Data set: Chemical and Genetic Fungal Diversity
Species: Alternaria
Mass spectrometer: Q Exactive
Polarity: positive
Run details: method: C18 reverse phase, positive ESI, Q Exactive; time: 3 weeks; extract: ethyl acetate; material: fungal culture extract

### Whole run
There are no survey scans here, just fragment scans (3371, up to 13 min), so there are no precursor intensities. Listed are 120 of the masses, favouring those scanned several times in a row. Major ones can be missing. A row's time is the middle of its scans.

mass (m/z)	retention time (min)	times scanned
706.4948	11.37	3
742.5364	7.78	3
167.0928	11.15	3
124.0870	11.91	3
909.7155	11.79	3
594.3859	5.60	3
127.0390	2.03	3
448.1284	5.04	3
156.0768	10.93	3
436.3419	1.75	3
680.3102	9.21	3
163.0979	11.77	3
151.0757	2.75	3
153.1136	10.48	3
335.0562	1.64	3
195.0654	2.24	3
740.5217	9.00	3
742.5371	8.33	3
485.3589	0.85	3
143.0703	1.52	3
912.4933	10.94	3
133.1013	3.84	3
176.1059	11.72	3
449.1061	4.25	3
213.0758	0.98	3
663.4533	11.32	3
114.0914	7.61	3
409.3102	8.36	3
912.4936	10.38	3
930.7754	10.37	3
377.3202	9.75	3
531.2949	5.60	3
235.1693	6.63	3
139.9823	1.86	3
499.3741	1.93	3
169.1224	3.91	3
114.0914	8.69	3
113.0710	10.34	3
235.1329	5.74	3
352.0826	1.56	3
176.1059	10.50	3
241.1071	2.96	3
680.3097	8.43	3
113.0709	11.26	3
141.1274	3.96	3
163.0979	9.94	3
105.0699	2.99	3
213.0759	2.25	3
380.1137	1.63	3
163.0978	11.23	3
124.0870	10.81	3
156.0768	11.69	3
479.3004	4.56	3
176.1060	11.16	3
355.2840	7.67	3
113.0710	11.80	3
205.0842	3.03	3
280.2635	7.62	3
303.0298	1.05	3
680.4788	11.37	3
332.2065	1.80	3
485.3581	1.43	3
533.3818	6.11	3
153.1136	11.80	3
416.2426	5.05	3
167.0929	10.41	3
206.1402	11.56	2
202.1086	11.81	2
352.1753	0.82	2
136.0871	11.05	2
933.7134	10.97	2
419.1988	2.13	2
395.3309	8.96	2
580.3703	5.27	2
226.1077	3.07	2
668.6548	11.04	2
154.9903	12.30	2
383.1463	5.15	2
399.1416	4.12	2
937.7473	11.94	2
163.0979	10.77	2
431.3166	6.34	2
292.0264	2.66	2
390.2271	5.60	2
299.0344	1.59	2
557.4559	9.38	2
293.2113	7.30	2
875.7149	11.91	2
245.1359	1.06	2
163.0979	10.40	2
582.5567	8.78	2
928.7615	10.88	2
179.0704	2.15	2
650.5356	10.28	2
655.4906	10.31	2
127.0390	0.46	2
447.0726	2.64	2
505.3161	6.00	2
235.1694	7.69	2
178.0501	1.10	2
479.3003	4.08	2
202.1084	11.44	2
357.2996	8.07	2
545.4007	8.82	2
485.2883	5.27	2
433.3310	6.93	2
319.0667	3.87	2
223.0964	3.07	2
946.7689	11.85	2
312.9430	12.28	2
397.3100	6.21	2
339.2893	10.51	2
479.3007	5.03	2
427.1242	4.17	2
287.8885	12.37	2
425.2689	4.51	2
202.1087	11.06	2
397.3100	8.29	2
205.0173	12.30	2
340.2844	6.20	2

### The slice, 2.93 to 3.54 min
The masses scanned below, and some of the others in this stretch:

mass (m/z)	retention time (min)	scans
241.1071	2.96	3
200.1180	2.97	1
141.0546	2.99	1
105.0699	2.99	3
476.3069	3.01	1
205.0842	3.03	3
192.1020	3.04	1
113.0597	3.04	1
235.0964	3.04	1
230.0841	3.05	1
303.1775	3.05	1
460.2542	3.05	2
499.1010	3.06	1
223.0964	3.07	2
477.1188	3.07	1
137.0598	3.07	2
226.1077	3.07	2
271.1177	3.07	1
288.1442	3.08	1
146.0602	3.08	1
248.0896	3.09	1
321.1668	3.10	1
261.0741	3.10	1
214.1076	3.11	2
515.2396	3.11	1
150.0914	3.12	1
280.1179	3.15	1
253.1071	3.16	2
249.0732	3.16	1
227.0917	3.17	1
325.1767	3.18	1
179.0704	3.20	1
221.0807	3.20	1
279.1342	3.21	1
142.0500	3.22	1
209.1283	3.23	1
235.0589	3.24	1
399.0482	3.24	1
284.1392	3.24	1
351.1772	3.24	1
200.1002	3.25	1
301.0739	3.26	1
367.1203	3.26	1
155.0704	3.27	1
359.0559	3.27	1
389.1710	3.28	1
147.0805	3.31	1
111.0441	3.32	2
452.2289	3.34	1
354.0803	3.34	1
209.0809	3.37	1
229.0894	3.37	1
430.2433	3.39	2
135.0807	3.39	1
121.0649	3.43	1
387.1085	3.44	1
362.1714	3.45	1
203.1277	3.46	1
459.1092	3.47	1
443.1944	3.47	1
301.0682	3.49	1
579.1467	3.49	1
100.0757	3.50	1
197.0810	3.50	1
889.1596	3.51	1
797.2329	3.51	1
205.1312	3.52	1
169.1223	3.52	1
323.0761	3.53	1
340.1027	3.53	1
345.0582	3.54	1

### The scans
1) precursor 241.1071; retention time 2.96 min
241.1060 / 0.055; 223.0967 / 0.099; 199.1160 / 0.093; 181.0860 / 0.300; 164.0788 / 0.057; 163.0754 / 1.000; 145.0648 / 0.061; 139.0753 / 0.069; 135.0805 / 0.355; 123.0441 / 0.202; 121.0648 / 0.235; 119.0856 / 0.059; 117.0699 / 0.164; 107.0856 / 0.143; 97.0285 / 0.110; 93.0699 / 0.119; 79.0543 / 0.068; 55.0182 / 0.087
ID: C12H17O5+; most likely C12H16O5 as [M+H]+. No structure assigned. Confidence 0.98.
Annotated peaks:
- 241.1060 C12H17O5+ (precursor)
- 223.0967 C12H15O4+ (H2O lost)
- 181.0860 C10H13O3+ (C2H4O2 lost)
- 163.0754 C10H11O2+ (C2H6O3 lost)
- 145.0648 C10H9O+
- 139.0753 C8H11O2+
- 135.0805 C9H11O+
- 123.0441 C7H7O2+
- 121.0648 C8H9O+
- 119.0856 C9H11+
- 117.0699 C9H9+
- 107.0856 C8H11+
- 97.0285 C5H5O2+
- 93.0699 C7H9+
- 79.0543 C6H7+
- 55.0182 C3H3O+

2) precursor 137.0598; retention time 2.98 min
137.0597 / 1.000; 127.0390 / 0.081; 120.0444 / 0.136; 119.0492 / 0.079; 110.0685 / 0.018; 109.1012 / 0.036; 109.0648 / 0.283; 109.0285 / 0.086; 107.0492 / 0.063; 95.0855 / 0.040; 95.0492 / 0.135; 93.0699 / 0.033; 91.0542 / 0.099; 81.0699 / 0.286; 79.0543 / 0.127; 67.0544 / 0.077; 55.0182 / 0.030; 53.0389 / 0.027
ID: Ion formula C8H9O2+; adduct and structure open. Confidence 1.00.
Ranked candidates for C8H10O3 [M+H-H2O]+:
- Hydroxytyrosol, OCCc1ccc(O)c(O)c1 (0.12)
- other (0.88)
Annotated peaks:
- 137.0597 C8H9O2+ (precursor)
- 119.0492 C8H7O+ (H2O lost)
- 109.0648 C7H9O+ (CO lost)
- 109.0285 C6H5O2+ (C2H4 lost)
- 107.0492 C7H7O+ (CH2O lost)
- 95.0492 C6H7O+ (C2H2O lost)
- 93.0699 C7H9+ (CO2 lost)
- 91.0542 C7H7+ (CH2O2 lost)
- 81.0699 C6H9+ (C2O2 lost)
- 79.0543 C6H7+ (C2H2O2 lost)
- 67.0544 C5H7+ (C3H2O2 lost)
- 55.0182 C3H3O+ (C5H6O lost)
- 53.0389 C4H5+ (C4H4O2 lost)

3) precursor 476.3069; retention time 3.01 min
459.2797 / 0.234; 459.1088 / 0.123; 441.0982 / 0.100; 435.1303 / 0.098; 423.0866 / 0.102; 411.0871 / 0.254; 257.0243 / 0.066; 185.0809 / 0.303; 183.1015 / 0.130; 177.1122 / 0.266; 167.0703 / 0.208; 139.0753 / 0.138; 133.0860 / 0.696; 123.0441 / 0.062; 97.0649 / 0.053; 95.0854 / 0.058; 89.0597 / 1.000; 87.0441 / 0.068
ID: Likely decaethylene glycol, OCCOCCOCCOCCOCCOCCOCCOCCOCCOCCO (C20H42O11, [M+NH4]+). Confidence 0.84. Class: Organooxygen compounds.
Ranked candidates for C20H42O11 [M+NH4]+:
- decaethylene glycol, OCCOCCOCCOCCOCCOCCOCCOCCOCCOCCO (0.84)
- other (0.16)
Annotated peaks:
- 459.2797 C20H43O11+ (NH3 lost)
- 185.0809 C9H13O4+
- 183.1015 C10H15O3+
- 177.1122 C8H17O4+ from *CCOCCOCCOCCO
- 167.0703 C9H11O3+
- 139.0753 C8H11O2+
- 133.0860 C6H13O3+ from *CCOCCOCCO
- 123.0441 C7H7O2+
- 97.0649 C6H9O+
- 95.0854 C7H11+
- 89.0597 C4H9O2+ from *CCOCCO
- 87.0441 C4H7O2+

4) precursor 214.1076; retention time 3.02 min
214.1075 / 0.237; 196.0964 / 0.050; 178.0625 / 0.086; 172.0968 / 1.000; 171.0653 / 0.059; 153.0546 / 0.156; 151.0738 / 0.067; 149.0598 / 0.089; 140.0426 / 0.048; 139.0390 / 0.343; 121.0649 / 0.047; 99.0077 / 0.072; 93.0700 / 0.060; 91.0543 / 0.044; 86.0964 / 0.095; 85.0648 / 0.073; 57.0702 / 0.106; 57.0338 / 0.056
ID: Ion formula C10H16NO4+; adduct and structure open. Confidence 1.00.
Annotated peaks:
- 214.1075 C10H16NO4+ (precursor)
- 196.0964 C10H14NO3+ (H2O lost)
- 172.0968 C8H14NO3+ (C2H2O lost)
- 171.0653 C8H11O4+ (C2H5N lost)
- 153.0546 C8H9O3+ (C2H7NO lost)
- 149.0598 C9H9O2+
- 139.0390 C7H7O3+ (C3H9NO lost)
- 121.0649 C8H9O+ (C2H7NO3 lost)
- 99.0077 C4H3O3+
- 93.0700 C7H9+
- 91.0543 C7H7+
- 86.0964 C5H12N+
- 85.0648 C5H9O+
- 57.0702 C4H9+
- 57.0338 C3H5O+

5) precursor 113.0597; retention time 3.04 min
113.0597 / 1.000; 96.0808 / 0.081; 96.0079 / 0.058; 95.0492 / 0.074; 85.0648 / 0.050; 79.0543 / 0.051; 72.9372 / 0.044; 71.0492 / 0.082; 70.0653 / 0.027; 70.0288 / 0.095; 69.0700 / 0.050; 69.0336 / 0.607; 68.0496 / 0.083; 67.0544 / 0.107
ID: Ion formula C6H9O2+; adduct and structure open. Confidence 1.00.
Ranked candidates for C6H10O3 [M+H-H2O]+:
- (Hydroxyethyl)methacrylate, C=C(C)C(=O)OCCO (0.14)
- other (0.86)
Annotated peaks:
- 113.0597 C6H9O2+ (precursor)
- 95.0492 C6H7O+ (H2O lost)
- 85.0648 C5H9O+ (CO lost)
- 71.0492 C4H7O+ (C2H2O lost)
- 69.0700 C5H9+ (CO2 lost)
- 69.0336 C4H5O+ (C2H4O lost)
- 67.0544 C5H7+ (CH2O2 lost)

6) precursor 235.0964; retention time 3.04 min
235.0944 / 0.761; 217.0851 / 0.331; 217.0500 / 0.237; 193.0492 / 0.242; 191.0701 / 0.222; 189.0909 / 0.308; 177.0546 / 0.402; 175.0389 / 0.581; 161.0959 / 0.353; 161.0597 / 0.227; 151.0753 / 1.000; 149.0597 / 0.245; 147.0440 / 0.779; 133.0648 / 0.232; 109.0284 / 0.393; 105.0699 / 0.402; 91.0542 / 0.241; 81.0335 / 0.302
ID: Ion formula C13H15O4+; adduct and structure open. Confidence 1.00.
Annotated peaks:
- 235.0944 C13H15O4+ (precursor)
- 217.0851 C13H13O3+ (H2O lost)
- 193.0492 C10H9O4+ (C3H6 lost)
- 191.0701 C11H11O3+ (C2H4O lost)
- 189.0909 C12H13O2+ (CH2O2 lost)
- 177.0546 C10H9O3+ (C3H6O lost)
- 175.0389 C10H7O3+ (C3H8O lost)
- 161.0959 C11H13O+ (C2H2O3 lost)
- 161.0597 C10H9O2+ (C3H6O2 lost)
- 151.0753 C9H11O2+ (C4H4O2 lost)
- 149.0597 C9H9O2+ (C4H6O2 lost)
- 147.0440 C9H7O2+ (C4H8O2 lost)
- 133.0648 C9H9O+
- 109.0284 C6H5O2+
- 105.0699 C8H9+
- 91.0542 C7H7+
- 81.0335 C5H5O+

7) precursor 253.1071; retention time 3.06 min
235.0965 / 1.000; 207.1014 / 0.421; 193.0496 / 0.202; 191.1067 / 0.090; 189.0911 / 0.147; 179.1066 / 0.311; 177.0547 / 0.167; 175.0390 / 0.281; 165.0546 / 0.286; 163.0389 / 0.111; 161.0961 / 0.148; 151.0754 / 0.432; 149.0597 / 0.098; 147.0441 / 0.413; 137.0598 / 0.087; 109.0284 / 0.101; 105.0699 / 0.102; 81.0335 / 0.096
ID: Ion formula C13H17O5+; adduct and structure open. Confidence 1.00.
Annotated peaks:
- 235.0965 C13H15O4+ (H2O lost)
- 207.1014 C12H15O3+ (CH2O2 lost)
- 193.0496 C10H9O4+ (C3H8O lost)
- 191.1067 C12H15O2+ (CH2O3 lost)
- 189.0911 C12H13O2+ (CH2O2 + H2O lost)
- 179.1066 C11H15O2+ (C2H2O3 lost)
- 177.0547 C10H9O3+ (C3H8O2 lost)
- 175.0390 C10H7O3+
- 165.0546 C9H9O3+ (C4H8O2 lost)
- 163.0389 C9H7O3+ (C4H10O2 lost)
- 161.0961 C11H13O+ (C2H4O4 lost)
- 151.0754 C9H11O2+
- 149.0597 C9H9O2+
- 147.0441 C9H7O2+
- 137.0598 C8H9O2+
- 109.0284 C6H5O2+
- 105.0699 C8H9+
- 81.0335 C5H5O+

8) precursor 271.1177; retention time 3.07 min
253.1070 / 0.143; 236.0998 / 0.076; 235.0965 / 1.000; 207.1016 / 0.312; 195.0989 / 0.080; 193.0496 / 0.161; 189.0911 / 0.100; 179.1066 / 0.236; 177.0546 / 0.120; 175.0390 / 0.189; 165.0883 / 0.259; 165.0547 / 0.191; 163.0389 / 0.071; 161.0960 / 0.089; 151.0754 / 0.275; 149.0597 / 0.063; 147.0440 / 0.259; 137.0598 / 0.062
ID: C13H19O6+; most likely C13H18O6 as [M+H]+. No structure assigned. Confidence 0.98.
Annotated peaks:
- 253.1070 C13H17O5+ (H2O lost)
- 235.0965 C13H15O4+ (2 H2O lost)
- 207.1016 C12H15O3+ (CH2O2 + H2O lost)
- 193.0496 C10H9O4+
- 189.0911 C12H13O2+
- 179.1066 C11H15O2+ (C2H4O4 lost)
- 177.0546 C10H9O3+
- 175.0390 C10H7O3+
- 165.0547 C9H9O3+
- 161.0960 C11H13O+
- 151.0754 C9H11O2+
- 149.0597 C9H9O2+
- 147.0440 C9H7O2+
- 137.0598 C8H9O2+

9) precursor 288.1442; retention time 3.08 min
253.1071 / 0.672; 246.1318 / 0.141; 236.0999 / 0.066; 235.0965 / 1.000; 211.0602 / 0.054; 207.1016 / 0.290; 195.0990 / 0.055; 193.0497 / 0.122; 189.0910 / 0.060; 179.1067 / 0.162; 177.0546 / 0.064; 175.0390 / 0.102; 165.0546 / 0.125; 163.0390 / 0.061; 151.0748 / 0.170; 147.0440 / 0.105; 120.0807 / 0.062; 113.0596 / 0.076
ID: Appears at about the same time as scan 8, and the two masses fit one molecule, C13H18O6, as [M+H]+ there and [M+NH4]+ here. So this ion is probably C13H22NO6+.
Annotated peaks:
- 253.1071 C13H17O5+ (H2O + NH3 lost)
- 235.0965 C13H15O4+ (2 H2O + NH3 lost)
- 211.0602 C10H11O5+
- 207.1016 C12H15O3+
- 193.0497 C10H9O4+
- 189.0910 C12H13O2+
- 179.1067 C11H15O2+
- 177.0546 C10H9O3+
- 175.0390 C10H7O3+
- 151.0748 C9H11O2+
- 147.0440 C9H7O2+
- 113.0596 C6H9O2+

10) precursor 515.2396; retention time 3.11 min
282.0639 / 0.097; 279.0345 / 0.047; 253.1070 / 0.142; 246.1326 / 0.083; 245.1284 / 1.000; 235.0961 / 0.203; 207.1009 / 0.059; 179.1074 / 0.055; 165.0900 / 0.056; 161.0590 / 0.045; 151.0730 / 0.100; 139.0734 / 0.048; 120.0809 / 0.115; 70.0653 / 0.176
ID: By mass alone: 120.0809 C8H10N+, 70.0653 C4H8N+. Commonly read as 70.0653 (proline immonium), though other structures fit. No formula scored well. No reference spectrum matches.

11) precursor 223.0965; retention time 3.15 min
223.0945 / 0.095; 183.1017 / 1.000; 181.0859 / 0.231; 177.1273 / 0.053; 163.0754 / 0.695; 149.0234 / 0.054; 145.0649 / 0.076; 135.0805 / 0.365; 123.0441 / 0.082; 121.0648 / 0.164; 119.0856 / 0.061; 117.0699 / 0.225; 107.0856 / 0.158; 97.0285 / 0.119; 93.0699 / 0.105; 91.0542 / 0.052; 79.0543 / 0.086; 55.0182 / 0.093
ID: Ion formula C12H15O4+; adduct and structure open. Confidence 1.00.
Annotated peaks:
- 223.0945 C12H15O4+ (precursor)
- 181.0859 C10H13O3+ (C2H2O lost)
- 163.0754 C10H11O2+ (C2H4O2 lost)
- 149.0234 C8H5O3+ (C4H10O lost)
- 145.0649 C10H9O+ (C2H6O3 lost)
- 135.0805 C9H11O+ (C3H4O3 lost)
- 123.0441 C7H7O2+
- 121.0648 C8H9O+
- 119.0856 C9H11+
- 117.0699 C9H9+
- 107.0856 C8H11+
- 97.0285 C5H5O2+
- 93.0699 C7H9+
- 91.0542 C7H7+
- 79.0543 C6H7+
- 55.0182 C3H3O+

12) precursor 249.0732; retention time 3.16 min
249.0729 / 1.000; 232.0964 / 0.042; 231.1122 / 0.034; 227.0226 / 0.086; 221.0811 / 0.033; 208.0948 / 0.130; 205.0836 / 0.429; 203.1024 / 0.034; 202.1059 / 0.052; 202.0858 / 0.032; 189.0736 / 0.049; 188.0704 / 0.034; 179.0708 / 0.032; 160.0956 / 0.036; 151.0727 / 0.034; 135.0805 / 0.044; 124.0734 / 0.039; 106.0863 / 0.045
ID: C11H14NaO5+; most likely C11H14O5 as [M+Na]+. No structure assigned. Confidence 0.98.
Annotated peaks:
- 249.0729 C11H14NaO5+ (precursor)
- 205.0836 C10H14NaO3+ (CO2 lost)
- 179.0708 C10H11O3+ (CH3NaO2 lost)
- 151.0727 C7H12NaO2+ (C4H2O3 lost)
- 135.0805 C9H11O+

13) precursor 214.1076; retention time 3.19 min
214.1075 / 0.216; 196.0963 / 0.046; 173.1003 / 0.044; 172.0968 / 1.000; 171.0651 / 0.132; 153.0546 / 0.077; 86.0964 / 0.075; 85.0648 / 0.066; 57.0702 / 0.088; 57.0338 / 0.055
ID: Ion formula C10H16NO4+; adduct and structure open. Confidence 1.00.
Annotated peaks:
- 214.1075 C10H16NO4+ (precursor)
- 196.0963 C10H14NO3+ (H2O lost)
- 172.0968 C8H14NO3+ (C2H2O lost)
- 171.0651 C8H11O4+ (C2H5N lost)
- 153.0546 C8H9O3+ (C2H7NO lost)
- 86.0964 C5H12N+
- 85.0648 C5H9O+
- 57.0702 C4H9+
- 57.0338 C3H5O+

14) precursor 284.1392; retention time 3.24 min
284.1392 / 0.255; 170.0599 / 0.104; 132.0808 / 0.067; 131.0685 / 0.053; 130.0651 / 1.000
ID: Putatively cyclo(L-Trp-L-Pro) (C16H17N3O2, [M+H]+): O=C1NC(Cc2c[nH]c3ccccc23)C(=O)N2CCCC12. Class: Carboxylic acids and derivatives.
Annotated peaks:
- 284.1392 C16H18N3O2+ (precursor)
- 170.0599 C11H8NO+
- 132.0808 C9H10N+ from *Cc1c[nH]c2ccccc12
- 130.0651 C9H8N+ indolylmethyl (quinolinium)

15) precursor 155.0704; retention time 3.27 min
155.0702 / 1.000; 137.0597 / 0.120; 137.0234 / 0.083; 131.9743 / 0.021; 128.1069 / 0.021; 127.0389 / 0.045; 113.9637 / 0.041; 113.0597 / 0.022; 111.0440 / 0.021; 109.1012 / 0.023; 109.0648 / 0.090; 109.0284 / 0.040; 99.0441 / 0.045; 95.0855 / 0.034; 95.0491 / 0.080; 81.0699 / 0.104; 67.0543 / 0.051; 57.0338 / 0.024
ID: C8H11O3+; most likely C8H10O3 as [M+H]+. No structure assigned. Confidence 0.79.
Annotated peaks:
- 155.0702 C8H11O3+ (precursor)
- 137.0597 C8H9O2+ (H2O lost)
- 127.0389 C6H7O3+ (C2H4 lost)
- 113.0597 C6H9O2+ (C2H2O lost)
- 111.0440 C6H7O2+ (C2H4O lost)
- 109.0648 C7H9O+ (CH2O2 lost)
- 109.0284 C6H5O2+ (C2H6O lost)
- 99.0441 C5H7O2+ (C3H4O lost)
- 95.0491 C6H7O+ (C2H4O2 lost)
- 81.0699 C6H9+ (C2H2O3 lost)
- 67.0543 C5H7+ (C3H4O3 lost)
- 57.0338 C3H5O+ (C5H6O2 lost)

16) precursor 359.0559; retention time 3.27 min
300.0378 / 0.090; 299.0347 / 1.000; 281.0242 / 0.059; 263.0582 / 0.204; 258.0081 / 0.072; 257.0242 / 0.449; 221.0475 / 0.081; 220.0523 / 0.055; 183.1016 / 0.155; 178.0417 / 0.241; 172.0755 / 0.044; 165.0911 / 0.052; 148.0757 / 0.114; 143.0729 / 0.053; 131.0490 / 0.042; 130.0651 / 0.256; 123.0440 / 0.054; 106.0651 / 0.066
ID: C15H17Cl2N2O4+; most likely C15H16Cl2N2O4 as [M+H]+. No structure assigned. Confidence 0.93.
Annotated peaks:
- 299.0347 C13H13Cl2N2O2+ (C2H4O2 lost)
- 281.0242 C13H11Cl2N2O+ (C2H6O3 lost)
- 263.0582 C13H12ClN2O2+ (C2H5ClO2 lost)
- 258.0081 C11H10Cl2NO2+
- 257.0242 C11H11Cl2N2O+
- 221.0475 C11H10ClN2O+
- 220.0523 C12H11ClNO+
- 183.1016 C10H15O3+
- 178.0417 C10H9ClN+
- 172.0755 C11H10NO+
- 165.0911 C10H13O2+
- 148.0757 C9H10NO+
- 131.0490 C9H7O+
- 130.0651 C9H8N+
- 123.0440 C7H7O2+
- 106.0651 C7H8N+

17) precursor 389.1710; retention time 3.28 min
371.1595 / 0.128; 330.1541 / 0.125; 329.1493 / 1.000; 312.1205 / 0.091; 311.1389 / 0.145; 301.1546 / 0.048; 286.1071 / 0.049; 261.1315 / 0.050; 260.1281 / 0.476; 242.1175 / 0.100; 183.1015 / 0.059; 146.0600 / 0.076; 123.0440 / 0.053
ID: C20H25N2O6+; most likely C20H24N2O6 as [M+H]+. No structure assigned. Confidence 0.86.
Annotated peaks:
- 371.1595 C20H23N2O5+ (H2O lost)
- 329.1493 C18H21N2O4+ (C2H4O2 lost)
- 311.1389 C18H19N2O3+ (C2H6O3 lost)
- 301.1546 C17H21N2O3+ (C3H4O3 lost)
- 286.1071 C16H16NO4+
- 260.1281 C15H18NO3+
- 242.1175 C15H16NO2+
- 183.1015 C10H15O3+
- 146.0600 C9H8NO+
- 123.0440 C7H7O2+

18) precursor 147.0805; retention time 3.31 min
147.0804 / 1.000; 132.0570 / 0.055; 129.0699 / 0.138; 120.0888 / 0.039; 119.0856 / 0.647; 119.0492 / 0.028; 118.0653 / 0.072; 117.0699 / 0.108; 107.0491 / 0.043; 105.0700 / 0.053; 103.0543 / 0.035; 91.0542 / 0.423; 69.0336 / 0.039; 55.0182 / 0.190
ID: Ion formula C10H11O+; adduct and structure open. Confidence 1.00.
Annotated peaks:
- 147.0804 C10H11O+ (precursor)
- 129.0699 C10H9+ (H2O lost)
- 119.0856 C9H11+ (CO lost)
- 119.0492 C8H7O+ (C2H4 lost)
- 117.0699 C9H9+ (CH2O lost)
- 107.0491 C7H7O+ (C3H4 lost)
- 105.0700 C8H9+ (C2H2O lost)
- 103.0543 C8H7+ (C2H4O lost)
- 91.0542 C7H7+ (C3H4O lost)
- 69.0336 C4H5O+ (C6H6 lost)
- 55.0182 C3H3O+ (C7H8 lost)

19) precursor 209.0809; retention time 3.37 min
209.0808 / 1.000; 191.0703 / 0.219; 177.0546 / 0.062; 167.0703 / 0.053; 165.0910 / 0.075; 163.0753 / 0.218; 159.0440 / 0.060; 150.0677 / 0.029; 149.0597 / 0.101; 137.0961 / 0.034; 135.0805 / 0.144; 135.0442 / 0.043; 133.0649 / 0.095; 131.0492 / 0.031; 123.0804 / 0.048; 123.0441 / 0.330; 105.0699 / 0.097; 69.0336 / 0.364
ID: Ion formula C11H13O4+; adduct and structure open. Confidence 1.00.
Annotated peaks:
- 209.0808 C11H13O4+ (precursor)
- 191.0703 C11H11O3+ (H2O lost)
- 177.0546 C10H9O3+ (CH4O lost)
- 167.0703 C9H11O3+ (C2H2O lost)
- 165.0910 C10H13O2+ (CO2 lost)
- 163.0753 C10H11O2+ (CH2O2 lost)
- 159.0440 C10H7O2+
- 149.0597 C9H9O2+ (C2H4O2 lost)
- 137.0961 C9H13O+ (C2O3 lost)
- 135.0805 C9H11O+ (C2H2O3 lost)
- 135.0442 C8H7O2+ (C3H6O2 lost)
- 133.0649 C9H9O+ (C2H4O3 lost)
- 131.0492 C9H7O+ (C2H6O3 lost)
- 123.0804 C8H11O+ (C3H2O3 lost)
- 123.0441 C7H7O2+ (C4H6O2 lost)
- 105.0699 C8H9+
- 69.0336 C4H5O+

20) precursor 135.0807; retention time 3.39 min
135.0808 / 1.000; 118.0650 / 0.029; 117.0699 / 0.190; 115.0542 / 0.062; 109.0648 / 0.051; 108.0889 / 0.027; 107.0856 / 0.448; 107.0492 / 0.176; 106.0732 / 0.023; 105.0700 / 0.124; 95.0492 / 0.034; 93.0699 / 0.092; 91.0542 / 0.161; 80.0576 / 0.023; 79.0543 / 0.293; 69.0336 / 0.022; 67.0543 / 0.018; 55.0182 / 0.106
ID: Ion formula C9H11O+; adduct and structure open. Confidence 1.00.
Annotated peaks:
- 135.0808 C9H11O+ (precursor)
- 117.0699 C9H9+ (H2O lost)
- 109.0648 C7H9O+ (C2H2 lost)
- 107.0856 C8H11+ (CO lost)
- 107.0492 C7H7O+ (C2H4 lost)
- 105.0700 C8H9+ (CH2O lost)
- 95.0492 C6H7O+ (C3H4 lost)
- 93.0699 C7H9+ (C2H2O lost)
- 91.0542 C7H7+ (C2H4O lost)
- 79.0543 C6H7+ (C3H4O lost)
- 69.0336 C4H5O+ (C5H6 lost)
- 67.0543 C5H7+ (C4H4O lost)
- 55.0182 C3H3O+ (C6H8 lost)

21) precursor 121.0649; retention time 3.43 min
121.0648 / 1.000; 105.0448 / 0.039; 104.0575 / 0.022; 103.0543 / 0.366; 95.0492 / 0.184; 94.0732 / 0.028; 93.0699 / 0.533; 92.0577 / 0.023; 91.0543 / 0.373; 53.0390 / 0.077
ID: Ion formula C8H9O+; adduct and structure open. Confidence 1.00. Class: Benzene and substituted derivatives.
Annotated peaks:
- 121.0648 C8H9O+ (precursor)
- 103.0543 C8H7+ (H2O lost)
- 95.0492 C6H7O+ (C2H2 lost)
- 93.0699 C7H9+ (CO lost)
- 91.0543 C7H7+ (CH2O lost)
- 53.0390 C4H5+ (C4H4O lost)

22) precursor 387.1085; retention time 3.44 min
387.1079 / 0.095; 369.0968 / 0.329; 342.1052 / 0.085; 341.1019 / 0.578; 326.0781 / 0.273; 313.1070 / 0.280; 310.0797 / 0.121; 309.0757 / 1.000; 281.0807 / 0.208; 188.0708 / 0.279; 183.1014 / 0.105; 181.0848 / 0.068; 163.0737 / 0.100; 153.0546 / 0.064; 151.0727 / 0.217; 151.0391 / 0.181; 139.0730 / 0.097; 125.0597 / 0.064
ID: C20H19O8+; most likely C20H18O8 as [M+H]+. No structure assigned. Confidence 0.94.
Annotated peaks:
- 387.1079 C20H19O8+ (precursor)
- 369.0968 C20H17O7+ (H2O lost)
- 341.1019 C19H17O6+ (CH2O2 lost)
- 326.0781 C18H14O6+•
- 313.1070 C18H17O5+ (C2H2O3 lost)
- 309.0757 C18H13O5+ (C2H6O3 lost)
- 281.0807 C17H13O4+
- 153.0546 C8H9O3+
- 151.0391 C8H7O3+
- 125.0597 C7H9O2+

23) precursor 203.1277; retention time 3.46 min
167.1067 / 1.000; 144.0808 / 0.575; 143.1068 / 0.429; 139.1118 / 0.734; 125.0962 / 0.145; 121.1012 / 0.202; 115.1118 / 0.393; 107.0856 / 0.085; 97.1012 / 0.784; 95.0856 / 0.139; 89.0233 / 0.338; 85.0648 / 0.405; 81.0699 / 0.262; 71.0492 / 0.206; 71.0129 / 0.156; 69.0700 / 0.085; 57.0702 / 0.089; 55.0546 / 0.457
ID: C10H19O4+; most likely C10H18O4 as [M+H]+. No structure assigned. Confidence 0.89.
Annotated peaks:
- 167.1067 C10H15O2+ (2 H2O lost)
- 143.1068 C8H15O2+ (C2H4O2 lost)
- 139.1118 C9H15O+ (CH2O2 + H2O lost)
- 125.0962 C8H13O+ (C2H6O3 lost)
- 121.1012 C9H13+
- 115.1118 C7H15O+ (C3H4O3 lost)
- 107.0856 C8H11+
- 97.1012 C7H13+
- 95.0856 C7H11+
- 89.0233 C3H5O3+
- 85.0648 C5H9O+
- 81.0699 C6H9+
- 71.0492 C4H7O+
- 71.0129 C3H3O2+
- 69.0700 C5H9+
- 57.0702 C4H9+
- 55.0546 C4H7+

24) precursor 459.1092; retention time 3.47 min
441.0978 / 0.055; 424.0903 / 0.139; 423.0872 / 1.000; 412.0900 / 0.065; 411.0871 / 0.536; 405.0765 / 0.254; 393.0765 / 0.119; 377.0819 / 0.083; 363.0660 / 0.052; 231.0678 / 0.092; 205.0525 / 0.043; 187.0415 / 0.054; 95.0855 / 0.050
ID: Ion C17H13F2N10O4+; neutral C17H12F2N10O4, RDBE 16; structure open.
Annotated peaks:
- 441.0978 C17H11F2N10O3+ (H2O lost)
- 423.0872 C17H9F2N10O2+ (2 H2O lost)
- 411.0871 C16H9F2N10O2+ (CH4O2 lost)
- 405.0765 C17H7F2N10O+ (3 H2O lost)
- 393.0765 C16H7F2N10O+
- 377.0819 C16H7F2N10+
- 231.0678 C11H8FN4O+
- 187.0415 C9H4FN4+

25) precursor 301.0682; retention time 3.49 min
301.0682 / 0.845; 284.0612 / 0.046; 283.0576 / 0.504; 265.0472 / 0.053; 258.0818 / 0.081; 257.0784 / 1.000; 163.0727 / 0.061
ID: C14H14NaO6+; most likely C14H14O6 as [M+Na]+. No structure assigned. Confidence 0.97.
Ranked candidates for C14H14O6 [M+Na]+:
- Alternarienonic acid, COc1cc(O)c(C(=O)O)c(C2=C(C)CC(O)C2=O)c1 (0.12)
- COc1cc(O)c2c(c1)C(C(=O)O)=C(C)CC(O)C2=O (0.03)
- other (0.85)
Annotated peaks:
- 301.0682 C14H14NaO6+ (precursor)
- 283.0576 C14H12NaO5+ (H2O lost)
- 257.0784 C13H14NaO4+ (CO2 lost)

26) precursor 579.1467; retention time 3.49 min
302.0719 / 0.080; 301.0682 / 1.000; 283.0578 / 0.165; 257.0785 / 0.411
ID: Comes out with scan 25, and together they fit one molecule, C14H14O6, as [M+Na]+ there and [2M+Na]+ here. So this ion is probably C28H28NaO12+.
Annotated peaks:
- 301.0682 C14H14NaO6+
- 283.0578 C14H12NaO5+
- 257.0785 C13H14NaO4+

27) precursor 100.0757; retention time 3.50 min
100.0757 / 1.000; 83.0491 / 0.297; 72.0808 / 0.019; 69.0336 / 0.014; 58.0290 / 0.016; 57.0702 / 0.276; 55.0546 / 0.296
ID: Ion formula C5H10NO+; adduct and structure open. Confidence 1.00.
Annotated peaks:
- 100.0757 C5H10NO+ (precursor)
- 83.0491 C5H7O+ (NH3 lost)
- 72.0808 C4H10N+ (CO lost)
- 69.0336 C4H5O+ (CH5N lost)
- 58.0290 C2H4NO+ (C3H6 lost)
- 57.0702 C4H9+ (HNCO lost)
- 55.0546 C4H7+ (CH3NO lost)

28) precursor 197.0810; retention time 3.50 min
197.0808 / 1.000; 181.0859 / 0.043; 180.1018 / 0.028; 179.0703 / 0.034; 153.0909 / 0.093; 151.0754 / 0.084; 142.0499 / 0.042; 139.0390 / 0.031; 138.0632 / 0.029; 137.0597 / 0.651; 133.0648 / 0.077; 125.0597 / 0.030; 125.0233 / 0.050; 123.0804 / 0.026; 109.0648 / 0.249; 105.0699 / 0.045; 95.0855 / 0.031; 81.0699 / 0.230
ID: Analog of Terrein (CCCC1CC(=O)C(=O)C1=O); mass difference +42.0106, +C2H2O. (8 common, 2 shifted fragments) Ion C10H13O4+, neutral C10H12O4. The link is tentative.
Annotated peaks:
- 197.0808 C10H13O4+ (precursor)
- 179.0703 C10H11O3+ (H2O lost)
- 151.0754 C9H11O2+ (CH2O2 lost)
- 137.0597 C8H9O2+ (C2H4O2 lost)
- 133.0648 C9H9O+ (CH2O2 + H2O lost)
- 123.0804 C8H11O+ (C2H2O3 lost)
- 109.0648 C7H9O+ (C3H4O3 lost)
- 81.0699 C6H9+

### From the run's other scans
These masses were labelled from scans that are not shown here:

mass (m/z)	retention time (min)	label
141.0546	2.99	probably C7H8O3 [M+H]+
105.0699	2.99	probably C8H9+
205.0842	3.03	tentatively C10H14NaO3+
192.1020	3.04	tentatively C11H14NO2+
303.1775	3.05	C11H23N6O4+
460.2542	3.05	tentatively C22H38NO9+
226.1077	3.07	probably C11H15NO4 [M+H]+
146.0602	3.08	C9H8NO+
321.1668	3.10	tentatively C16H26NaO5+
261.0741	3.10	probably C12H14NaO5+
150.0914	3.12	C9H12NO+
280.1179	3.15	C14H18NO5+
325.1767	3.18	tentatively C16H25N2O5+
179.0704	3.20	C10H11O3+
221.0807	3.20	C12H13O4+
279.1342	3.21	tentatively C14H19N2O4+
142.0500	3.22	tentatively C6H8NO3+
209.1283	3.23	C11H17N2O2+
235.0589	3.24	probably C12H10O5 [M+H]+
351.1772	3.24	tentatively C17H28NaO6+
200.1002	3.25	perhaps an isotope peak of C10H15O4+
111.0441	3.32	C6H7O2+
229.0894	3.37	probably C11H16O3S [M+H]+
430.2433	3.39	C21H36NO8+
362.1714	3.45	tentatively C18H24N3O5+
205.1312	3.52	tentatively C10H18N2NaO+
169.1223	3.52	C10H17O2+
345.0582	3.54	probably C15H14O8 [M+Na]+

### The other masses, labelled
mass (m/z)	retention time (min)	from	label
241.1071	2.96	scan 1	probably C12H16O5 [M+H]+
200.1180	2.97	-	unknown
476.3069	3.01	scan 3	likely decaethylene glycol, C20H42O11 [M+NH4]+, usually a lab contaminant
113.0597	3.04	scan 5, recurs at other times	C6H9O2+ (perhaps background, or a peak's tail)
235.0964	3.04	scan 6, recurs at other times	C13H15O4+ (perhaps background, or a peak's tail)
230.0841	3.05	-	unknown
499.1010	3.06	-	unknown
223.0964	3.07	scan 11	C12H15O4+
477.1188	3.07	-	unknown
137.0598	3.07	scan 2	C8H9O2+
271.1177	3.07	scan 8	probably C13H18O6 [M+H]+
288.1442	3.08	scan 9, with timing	probably [M+NH4]+ of the molecule that gives 271.1177 (C13H18O6)
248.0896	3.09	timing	probably [M+Na]+ of the molecule that gives 226.1077 (C11H15NO4)
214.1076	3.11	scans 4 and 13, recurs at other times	C10H16NO4+ (perhaps background, or a peak's tail)
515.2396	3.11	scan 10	unknown
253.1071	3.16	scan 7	C13H17O5+
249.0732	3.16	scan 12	probably C11H14O5 [M+Na]+
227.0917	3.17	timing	probably [M+H]+ of the molecule that gives 249.0732 (C11H14O5)
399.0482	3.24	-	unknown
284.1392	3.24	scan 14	putatively cyclo(L-Trp-L-Pro), C16H17N3O2 [M+H]+
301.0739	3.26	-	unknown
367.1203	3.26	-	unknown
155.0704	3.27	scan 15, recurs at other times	probably C8H10O3 [M+H]+ (perhaps background, or a peak's tail)
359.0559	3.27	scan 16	probably C15H16Cl2N2O4 [M+H]+
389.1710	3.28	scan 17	probably C20H24N2O6 [M+H]+
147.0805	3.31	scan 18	C10H11O+
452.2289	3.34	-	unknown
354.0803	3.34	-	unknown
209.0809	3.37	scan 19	C11H13O4+
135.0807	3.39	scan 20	C9H11O+
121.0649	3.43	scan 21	C8H9O+
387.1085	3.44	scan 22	probably C20H18O8 [M+H]+
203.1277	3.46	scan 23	probably C10H18O4 [M+H]+
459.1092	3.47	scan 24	C17H13F2N10O4+
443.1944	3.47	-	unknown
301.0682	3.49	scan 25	probably C14H14O6 [M+Na]+
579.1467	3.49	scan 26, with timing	probably [2M+Na]+ of the molecule that gives 301.0682 (C14H14O6)
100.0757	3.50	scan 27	C5H10NO+
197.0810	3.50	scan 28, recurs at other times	C10H13O4+ (perhaps background, or a peak's tail)
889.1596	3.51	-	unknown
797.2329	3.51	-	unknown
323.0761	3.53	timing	probably [M+H]+ of the molecule that gives 345.0582 (C15H14O8)
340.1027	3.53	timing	probably [M+NH4]+ of the molecule that gives 345.0582 (C15H14O8)

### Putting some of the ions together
- At 3.07 min, 2 masses probably come from one molecule, C11H15NO4: 226.1077 [M+H]+ and 248.0896 [M+Na]+.
- At 3.07 min, 2 masses probably come from one molecule, C13H18O6: 271.1177 [M+H]+ and 288.1442 [M+NH4]+.
- At 3.16 min, 2 masses probably come from one molecule, C11H14O5: 249.0732 [M+Na]+ and 227.0917 [M+H]+.
- At 3.49 min, 2 masses probably come from one molecule, C14H14O6: 301.0682 [M+Na]+ and 579.1467 [2M+Na]+.
- At 3.54 min, 3 masses probably come from one molecule, C15H14O8: 345.0582 [M+Na]+, 323.0761 [M+H]+ and 340.1027 [M+NH4]+.